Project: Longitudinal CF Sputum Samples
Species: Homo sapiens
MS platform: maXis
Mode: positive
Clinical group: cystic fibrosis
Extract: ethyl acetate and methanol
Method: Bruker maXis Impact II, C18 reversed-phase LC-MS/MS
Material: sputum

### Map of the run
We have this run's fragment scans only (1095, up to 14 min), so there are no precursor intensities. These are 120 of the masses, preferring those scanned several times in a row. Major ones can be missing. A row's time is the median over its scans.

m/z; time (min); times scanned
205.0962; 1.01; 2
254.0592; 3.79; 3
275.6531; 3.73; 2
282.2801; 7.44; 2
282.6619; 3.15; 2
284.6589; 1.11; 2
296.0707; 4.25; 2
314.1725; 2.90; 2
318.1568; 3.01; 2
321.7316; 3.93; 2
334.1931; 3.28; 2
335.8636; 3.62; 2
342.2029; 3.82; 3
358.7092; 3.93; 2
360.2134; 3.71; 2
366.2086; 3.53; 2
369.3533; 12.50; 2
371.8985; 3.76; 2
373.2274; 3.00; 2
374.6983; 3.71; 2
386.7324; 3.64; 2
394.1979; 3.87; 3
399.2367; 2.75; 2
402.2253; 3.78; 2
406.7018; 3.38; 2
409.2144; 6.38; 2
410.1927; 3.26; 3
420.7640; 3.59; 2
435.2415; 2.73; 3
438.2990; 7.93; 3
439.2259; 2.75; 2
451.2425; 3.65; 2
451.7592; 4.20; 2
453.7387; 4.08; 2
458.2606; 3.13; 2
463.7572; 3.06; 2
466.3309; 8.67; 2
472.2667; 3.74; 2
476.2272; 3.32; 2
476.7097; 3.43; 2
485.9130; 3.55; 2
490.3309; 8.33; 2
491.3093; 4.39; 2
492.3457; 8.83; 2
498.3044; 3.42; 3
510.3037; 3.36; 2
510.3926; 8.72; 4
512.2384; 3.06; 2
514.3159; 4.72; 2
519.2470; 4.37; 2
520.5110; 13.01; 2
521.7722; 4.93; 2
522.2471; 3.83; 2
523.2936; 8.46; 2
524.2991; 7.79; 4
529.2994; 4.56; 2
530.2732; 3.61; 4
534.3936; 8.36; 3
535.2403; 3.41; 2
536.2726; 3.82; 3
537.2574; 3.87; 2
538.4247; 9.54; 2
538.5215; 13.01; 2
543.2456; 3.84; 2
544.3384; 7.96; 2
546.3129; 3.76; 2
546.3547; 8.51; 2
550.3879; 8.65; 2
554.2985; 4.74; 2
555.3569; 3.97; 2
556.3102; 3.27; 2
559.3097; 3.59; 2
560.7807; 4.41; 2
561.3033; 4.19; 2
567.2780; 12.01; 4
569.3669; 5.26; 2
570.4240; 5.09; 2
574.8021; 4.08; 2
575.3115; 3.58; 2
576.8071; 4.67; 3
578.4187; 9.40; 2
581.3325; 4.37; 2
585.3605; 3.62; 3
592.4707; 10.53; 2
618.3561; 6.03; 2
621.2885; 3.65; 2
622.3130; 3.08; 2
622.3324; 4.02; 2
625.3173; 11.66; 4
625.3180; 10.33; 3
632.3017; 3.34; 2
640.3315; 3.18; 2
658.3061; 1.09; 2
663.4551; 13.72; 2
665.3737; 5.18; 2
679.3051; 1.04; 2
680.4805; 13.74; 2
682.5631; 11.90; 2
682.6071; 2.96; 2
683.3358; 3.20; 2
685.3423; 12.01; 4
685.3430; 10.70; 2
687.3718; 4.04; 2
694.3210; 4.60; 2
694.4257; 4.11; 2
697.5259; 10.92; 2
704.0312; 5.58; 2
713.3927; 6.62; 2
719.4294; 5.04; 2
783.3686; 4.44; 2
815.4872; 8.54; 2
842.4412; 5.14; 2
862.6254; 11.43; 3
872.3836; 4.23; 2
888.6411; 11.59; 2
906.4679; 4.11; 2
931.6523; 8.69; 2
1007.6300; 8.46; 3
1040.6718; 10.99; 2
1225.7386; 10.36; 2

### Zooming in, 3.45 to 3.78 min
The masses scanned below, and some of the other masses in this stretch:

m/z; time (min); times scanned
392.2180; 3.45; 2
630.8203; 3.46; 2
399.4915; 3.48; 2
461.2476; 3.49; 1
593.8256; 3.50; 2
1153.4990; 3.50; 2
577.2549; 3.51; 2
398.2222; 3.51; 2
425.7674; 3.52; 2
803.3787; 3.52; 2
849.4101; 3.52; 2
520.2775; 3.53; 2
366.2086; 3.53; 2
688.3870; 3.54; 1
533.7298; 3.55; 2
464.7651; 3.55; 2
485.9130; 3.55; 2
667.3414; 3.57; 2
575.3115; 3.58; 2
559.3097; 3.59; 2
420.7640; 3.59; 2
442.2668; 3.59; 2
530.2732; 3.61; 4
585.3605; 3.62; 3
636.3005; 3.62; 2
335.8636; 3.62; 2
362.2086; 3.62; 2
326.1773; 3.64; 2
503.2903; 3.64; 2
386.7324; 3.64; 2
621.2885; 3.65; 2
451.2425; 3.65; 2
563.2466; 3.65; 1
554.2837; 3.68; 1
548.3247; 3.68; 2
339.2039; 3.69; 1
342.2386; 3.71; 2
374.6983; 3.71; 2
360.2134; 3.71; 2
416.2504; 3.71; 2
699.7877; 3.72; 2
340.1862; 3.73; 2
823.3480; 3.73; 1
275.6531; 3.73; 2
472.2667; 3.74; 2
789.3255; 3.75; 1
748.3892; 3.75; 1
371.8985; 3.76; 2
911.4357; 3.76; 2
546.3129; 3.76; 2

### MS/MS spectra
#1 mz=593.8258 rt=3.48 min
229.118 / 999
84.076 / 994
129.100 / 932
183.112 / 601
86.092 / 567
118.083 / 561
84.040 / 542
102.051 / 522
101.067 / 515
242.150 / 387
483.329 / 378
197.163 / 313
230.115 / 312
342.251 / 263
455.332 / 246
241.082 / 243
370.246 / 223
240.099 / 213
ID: No confident formula. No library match.

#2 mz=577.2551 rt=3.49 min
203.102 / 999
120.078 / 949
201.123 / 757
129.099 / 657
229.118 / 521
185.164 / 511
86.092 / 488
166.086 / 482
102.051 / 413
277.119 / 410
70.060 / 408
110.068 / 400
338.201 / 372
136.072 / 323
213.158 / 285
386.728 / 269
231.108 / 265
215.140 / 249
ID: No confident formula. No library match.

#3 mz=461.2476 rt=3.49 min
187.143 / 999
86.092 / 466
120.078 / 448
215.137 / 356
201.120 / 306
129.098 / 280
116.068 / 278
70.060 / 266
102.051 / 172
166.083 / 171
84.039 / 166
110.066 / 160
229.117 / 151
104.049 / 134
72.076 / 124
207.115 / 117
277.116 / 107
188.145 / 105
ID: Small ions: 104.049 C7H6N+. No confident formula. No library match.

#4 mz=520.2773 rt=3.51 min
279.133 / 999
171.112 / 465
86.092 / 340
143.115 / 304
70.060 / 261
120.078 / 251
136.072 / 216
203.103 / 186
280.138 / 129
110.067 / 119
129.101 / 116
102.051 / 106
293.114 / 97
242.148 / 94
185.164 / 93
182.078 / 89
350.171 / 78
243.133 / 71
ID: C25H38N5O7+; most likely C25H37N5O7 as [M+H]+. No structure assigned. Estimated probability 0.71.
Fragment ions: 350.171 C17H24N3O5+; 293.114 C14H17N2O5+; 279.133 C14H19N2O4+; 243.133 C11H19N2O4+; 203.103 C8H15N2O4+; 185.164 C10H21N2O+; 171.112 C8H15N2O2+

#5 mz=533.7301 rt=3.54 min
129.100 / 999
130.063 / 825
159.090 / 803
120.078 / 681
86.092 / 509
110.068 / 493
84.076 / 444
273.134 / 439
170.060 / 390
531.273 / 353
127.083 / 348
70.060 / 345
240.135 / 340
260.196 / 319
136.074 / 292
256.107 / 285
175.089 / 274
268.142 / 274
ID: No confident formula. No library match.

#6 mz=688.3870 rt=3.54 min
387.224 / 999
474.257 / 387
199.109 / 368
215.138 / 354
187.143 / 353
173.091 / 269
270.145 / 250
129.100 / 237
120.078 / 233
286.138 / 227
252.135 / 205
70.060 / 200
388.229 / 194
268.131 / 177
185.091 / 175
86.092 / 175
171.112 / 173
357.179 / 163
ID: Small ions: 173.091 C7H13N2O3+. No confident formula. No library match.

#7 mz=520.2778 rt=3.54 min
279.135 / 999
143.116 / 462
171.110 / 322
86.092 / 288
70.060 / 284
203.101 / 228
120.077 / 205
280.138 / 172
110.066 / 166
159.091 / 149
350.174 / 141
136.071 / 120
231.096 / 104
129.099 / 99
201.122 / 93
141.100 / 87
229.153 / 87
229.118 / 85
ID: C25H38N5O7+; most likely C25H37N5O7 as [M+H]+. No structure assigned. Estimated probability 0.71.
Fragment ions: 350.174 C22H24NO3+; 279.135 C17H17N3O+•; 231.096 C9H15N2O5+; 229.118 C10H17N2O4+; 203.101 C8H15N2O4+; 201.122 C9H17N2O3+; 159.091 C10H11N2+

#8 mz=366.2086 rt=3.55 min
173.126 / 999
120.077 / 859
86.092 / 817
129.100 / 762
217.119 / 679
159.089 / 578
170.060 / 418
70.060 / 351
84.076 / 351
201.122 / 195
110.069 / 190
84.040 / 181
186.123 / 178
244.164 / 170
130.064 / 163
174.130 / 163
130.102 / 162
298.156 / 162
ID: No confident formula. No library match.

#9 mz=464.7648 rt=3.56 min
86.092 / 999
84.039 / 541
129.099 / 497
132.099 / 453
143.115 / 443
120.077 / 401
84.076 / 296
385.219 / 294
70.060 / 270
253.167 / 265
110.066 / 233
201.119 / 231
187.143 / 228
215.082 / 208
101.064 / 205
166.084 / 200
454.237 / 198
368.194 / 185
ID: No confident formula. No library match.

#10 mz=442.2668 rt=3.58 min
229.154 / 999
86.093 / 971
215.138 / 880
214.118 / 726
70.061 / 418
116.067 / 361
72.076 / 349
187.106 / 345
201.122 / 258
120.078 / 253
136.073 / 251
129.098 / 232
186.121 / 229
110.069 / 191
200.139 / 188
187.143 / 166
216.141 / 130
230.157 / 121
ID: C20H36N5O6+; most likely C20H35N5O6 as [M+H]+. No structure assigned. Estimated probability 0.87.
Fragment ions: 229.154 C11H21N2O3+; 215.138 C10H19N2O3+; 214.118 C9H16N3O3+; 201.122 C9H17N2O3+; 200.139 C9H18N3O2+; 187.143 C9H19N2O2+; 187.106 C8H15N2O3+

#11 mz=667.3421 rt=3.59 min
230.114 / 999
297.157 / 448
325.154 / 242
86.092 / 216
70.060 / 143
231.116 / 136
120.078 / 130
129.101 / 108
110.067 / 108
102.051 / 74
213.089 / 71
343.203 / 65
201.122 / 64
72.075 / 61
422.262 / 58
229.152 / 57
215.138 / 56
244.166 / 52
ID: Best ion formula, uncertain: C29H47N8O10+. Estimated probability 0.54.
Fragment ions: 422.262 C22H36N3O5+; 343.203 C9H27N8O6+; 325.154 C19H21N2O3+; 244.166 C11H22N3O3+; 230.114 C10H12N7+; 215.138 C10H19N2O3+; 213.089 C14H13O2+; 201.122 C9H17N2O3+

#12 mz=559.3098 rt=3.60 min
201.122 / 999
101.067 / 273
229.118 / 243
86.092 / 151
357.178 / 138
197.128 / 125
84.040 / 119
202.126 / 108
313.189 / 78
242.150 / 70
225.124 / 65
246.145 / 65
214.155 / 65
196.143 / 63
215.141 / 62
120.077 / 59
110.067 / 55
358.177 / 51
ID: C24H43N6O9+; most likely C24H42N6O9 as [M+H]+. No structure assigned. Estimated probability 0.79.
Possible structures for C24H42N6O9 [M+H]+ (probability): CC(C)CC(NC(=O)C(N)CC(=O)O)C(=O)NC(CCC(N)=O)C(=O)NC(CC(C)C)C(=O)NC(C)C(=O)O (in silico), p=0.10; not listed, p=0.90
Fragment ions: 357.178 C17H27NO7+•; 225.124 C11H17N2O3+; 214.155 C10H20N3O2+; 201.122 C9H17N2O3+; 197.128 C10H17N2O2+; 196.143 C10H18N3O+

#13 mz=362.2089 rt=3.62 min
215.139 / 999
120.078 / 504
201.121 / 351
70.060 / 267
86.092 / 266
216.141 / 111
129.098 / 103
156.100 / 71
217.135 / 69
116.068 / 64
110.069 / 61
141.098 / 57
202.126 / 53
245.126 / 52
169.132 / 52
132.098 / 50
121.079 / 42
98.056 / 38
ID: [M+H]+ of C19H27N3O4; a weak lead is Phe-Pro-Val, CC(C)C(NC(=O)C1CCCN1C(=O)C(N)Cc1ccccc1)C(=O)O or something close to it. Estimated probability 0.60.
Fragment ions: 215.139 C10H19N2O3+

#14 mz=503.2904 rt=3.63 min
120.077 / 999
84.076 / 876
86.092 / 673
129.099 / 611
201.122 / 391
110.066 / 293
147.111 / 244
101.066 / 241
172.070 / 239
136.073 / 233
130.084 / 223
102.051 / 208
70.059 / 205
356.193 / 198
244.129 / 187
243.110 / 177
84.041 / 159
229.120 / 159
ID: No confident formula. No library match.

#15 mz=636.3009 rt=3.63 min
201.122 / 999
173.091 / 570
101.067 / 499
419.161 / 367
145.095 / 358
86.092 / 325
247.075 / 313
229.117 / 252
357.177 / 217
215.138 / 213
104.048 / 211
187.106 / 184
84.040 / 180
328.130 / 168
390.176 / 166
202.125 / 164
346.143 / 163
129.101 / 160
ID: C28H42N7O10+; most likely C28H41N7O10 as [M+H]+. No structure assigned. Estimated probability 0.89.
Fragment ions: 328.130 C18H14N7+; 247.075 C17H11O2+; 229.117 C10H17N2O4+; 215.138 C10H19N2O3+; 201.122 C9H17N2O3+; 173.091 C7H13N2O3+; 104.048 C7H6N+

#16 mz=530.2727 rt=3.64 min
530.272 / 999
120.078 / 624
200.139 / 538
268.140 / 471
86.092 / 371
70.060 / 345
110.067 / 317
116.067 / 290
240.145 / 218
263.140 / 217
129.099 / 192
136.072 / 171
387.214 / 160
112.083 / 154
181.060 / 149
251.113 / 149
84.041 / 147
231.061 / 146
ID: Best ion formula, uncertain: C27H41NNaO8+. The call may need more than this one scan.

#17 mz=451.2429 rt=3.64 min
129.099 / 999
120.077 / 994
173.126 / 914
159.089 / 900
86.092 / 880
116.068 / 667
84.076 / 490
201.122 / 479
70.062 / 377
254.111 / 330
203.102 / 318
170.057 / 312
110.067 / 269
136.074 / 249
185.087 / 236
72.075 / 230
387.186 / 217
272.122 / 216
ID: No confident formula. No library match.

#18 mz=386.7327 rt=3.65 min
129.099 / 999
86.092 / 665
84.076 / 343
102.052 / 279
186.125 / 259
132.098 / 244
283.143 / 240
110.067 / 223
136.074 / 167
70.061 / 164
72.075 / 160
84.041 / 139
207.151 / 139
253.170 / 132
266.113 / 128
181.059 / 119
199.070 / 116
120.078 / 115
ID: No confident formula. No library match.

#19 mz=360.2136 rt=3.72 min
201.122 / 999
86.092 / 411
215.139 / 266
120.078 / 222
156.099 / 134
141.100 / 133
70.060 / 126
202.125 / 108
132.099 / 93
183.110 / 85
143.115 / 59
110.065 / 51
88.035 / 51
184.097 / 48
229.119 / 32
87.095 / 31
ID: C16H30N3O6+; most likely C16H29N3O6 as [M+H]+. No structure assigned. A better scan would help confirm this. Estimated probability 0.71.
Possible structures for C16H29N3O6 [M+H]+ (probability): Asp-Ile-Leu, CCC(C)C(NC(=O)C(N)CC(=O)O)C(=O)NC(CC(C)C)C(=O)O, p=0.11; Asp-Ile-Ile, CCC(C)C(NC(=O)C(NC(=O)C(N)CC(=O)O)C(C)CC)C(=O)O, p=0.08; Asp-Leu-Leu, CC(C)CC(NC(=O)C(CC(C)C)NC(=O)C(N)CC(=O)O)C(=O)O, p=0.07; Leu-Asp-Leu, CC(C)CC(N)C(=O)NC(CC(=O)O)C(=O)NC(CC(C)C)C(=O)O, p=0.05; Asp-Leu-Ile, CCC(C)C(NC(=O)C(CC(C)C)NC(=O)C(N)CC(=O)O)C(=O)O, p=0.03; not listed, p=0.66
Fragment ions: 215.139 C10H19N2O3+; 201.122 C9H17N2O3+

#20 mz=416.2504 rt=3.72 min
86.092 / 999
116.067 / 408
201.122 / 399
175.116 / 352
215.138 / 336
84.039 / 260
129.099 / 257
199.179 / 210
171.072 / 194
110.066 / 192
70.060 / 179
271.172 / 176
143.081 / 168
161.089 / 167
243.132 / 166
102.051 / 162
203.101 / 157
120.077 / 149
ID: Small ions: 143.081 C6H11N2O2+. No confident formula. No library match.

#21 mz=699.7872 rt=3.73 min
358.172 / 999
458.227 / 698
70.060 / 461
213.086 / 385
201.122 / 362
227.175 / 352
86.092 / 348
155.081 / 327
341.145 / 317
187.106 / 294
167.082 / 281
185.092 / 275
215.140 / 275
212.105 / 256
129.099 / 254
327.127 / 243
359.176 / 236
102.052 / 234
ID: No confident formula. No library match.

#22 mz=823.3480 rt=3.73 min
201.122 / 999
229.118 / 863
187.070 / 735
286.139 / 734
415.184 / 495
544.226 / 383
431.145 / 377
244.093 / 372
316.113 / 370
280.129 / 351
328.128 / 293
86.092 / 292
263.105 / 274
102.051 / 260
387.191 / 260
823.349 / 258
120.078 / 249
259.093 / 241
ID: C35H51N8O15+; most likely C35H50N8O15 as [M+H]+. No structure assigned. Estimated probability 0.97.
Possible structures for C35H50N8O15 [M+H]+ (probability): CC(C)CC(NC(=O)C(N)CC(=O)O)C(=O)NCC(=O)NC(CCC(=O)O)C(=O)NC(CCC(=O)O)C(=O)NC(CC(N)=O)C(=O)NC(Cc1ccccc1)C(=O)O, p=0.11; not listed, p=0.89
Fragment ions: 823.349 C35H51N8O15+ (precursor); 201.122 C9H17N2O3+; 187.070 C7H11N2O4+

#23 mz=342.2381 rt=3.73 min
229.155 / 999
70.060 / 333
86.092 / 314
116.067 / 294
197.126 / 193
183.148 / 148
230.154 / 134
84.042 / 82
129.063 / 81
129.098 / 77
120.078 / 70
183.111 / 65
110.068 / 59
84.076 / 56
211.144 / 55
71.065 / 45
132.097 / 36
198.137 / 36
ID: [M+H]+ of C17H31N3O4; probably diprotin A, CCC(C)C(N)C(=O)N1CCCC1C(=O)NC(C(=O)O)C(C)CC or a near isomer. Estimated probability 0.90. Class: Carboxylic acids and derivatives.
Possible structures for C17H31N3O4 [M+H]+ (probability): diprotin A, CCC(C)C(N)C(=O)N1CCCC1C(=O)NC(C(=O)O)C(C)CC, p=0.20; Leu-Pro-Ile, CCC(C)C(NC(=O)C1CCCN1C(=O)C(N)CC(C)C)C(=O)O, p=0.05; Ile-Pro-Leu, CCC(C)C(N)C(=O)N1CCCC1C(=O)NC(CC(C)C)C(=O)O, p=0.05; not listed, p=0.70
Fragment ions: 230.154 C15H20NO+; 229.155 C11H21N2O3+; 211.144 C11H19N2O2+; 183.148 C10H19N2O+

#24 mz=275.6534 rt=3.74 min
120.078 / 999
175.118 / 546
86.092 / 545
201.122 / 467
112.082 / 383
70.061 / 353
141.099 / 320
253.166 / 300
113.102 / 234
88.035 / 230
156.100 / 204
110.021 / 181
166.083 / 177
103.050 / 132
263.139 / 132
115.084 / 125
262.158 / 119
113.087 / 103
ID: No confident formula. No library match.

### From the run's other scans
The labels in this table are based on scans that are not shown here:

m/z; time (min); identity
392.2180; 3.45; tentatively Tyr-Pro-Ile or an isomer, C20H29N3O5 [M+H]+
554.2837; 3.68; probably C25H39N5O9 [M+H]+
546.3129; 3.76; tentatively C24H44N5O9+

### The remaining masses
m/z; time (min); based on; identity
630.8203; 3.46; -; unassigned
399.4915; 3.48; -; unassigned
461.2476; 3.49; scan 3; unassigned
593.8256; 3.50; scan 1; unassigned
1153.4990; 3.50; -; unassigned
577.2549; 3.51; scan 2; unassigned
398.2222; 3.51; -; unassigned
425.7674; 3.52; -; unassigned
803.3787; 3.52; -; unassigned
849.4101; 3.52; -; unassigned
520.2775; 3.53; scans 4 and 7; probably C25H37N5O7 [M+H]+
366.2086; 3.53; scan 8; unassigned
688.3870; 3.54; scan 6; unassigned
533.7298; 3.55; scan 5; unassigned
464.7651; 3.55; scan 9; unassigned
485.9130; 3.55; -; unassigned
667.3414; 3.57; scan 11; tentatively C29H47N8O10+
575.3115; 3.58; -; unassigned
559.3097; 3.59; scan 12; probably C24H42N6O9 [M+H]+
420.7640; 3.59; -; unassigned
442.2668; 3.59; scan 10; probably C20H35N5O6 [M+H]+
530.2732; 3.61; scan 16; tentatively C27H41NNaO8+
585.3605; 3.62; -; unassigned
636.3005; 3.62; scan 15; probably C28H41N7O10 [M+H]+
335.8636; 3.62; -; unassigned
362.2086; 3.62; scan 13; tentatively Phe-Pro-Val or an isomer, C19H27N3O4 [M+H]+
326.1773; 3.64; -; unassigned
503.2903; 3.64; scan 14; unassigned
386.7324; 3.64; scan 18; unassigned
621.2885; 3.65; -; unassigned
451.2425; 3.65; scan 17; unassigned
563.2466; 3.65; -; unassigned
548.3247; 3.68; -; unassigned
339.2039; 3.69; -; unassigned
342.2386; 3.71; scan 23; likely diprotin A or an isomer, C17H31N3O4 [M+H]+
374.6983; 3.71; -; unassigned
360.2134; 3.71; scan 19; probably C16H29N3O6 [M+H]+
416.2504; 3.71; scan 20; unassigned
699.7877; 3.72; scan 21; unassigned
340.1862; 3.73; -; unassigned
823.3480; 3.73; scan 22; probably C35H50N8O15 [M+H]+
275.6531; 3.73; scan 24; unassigned
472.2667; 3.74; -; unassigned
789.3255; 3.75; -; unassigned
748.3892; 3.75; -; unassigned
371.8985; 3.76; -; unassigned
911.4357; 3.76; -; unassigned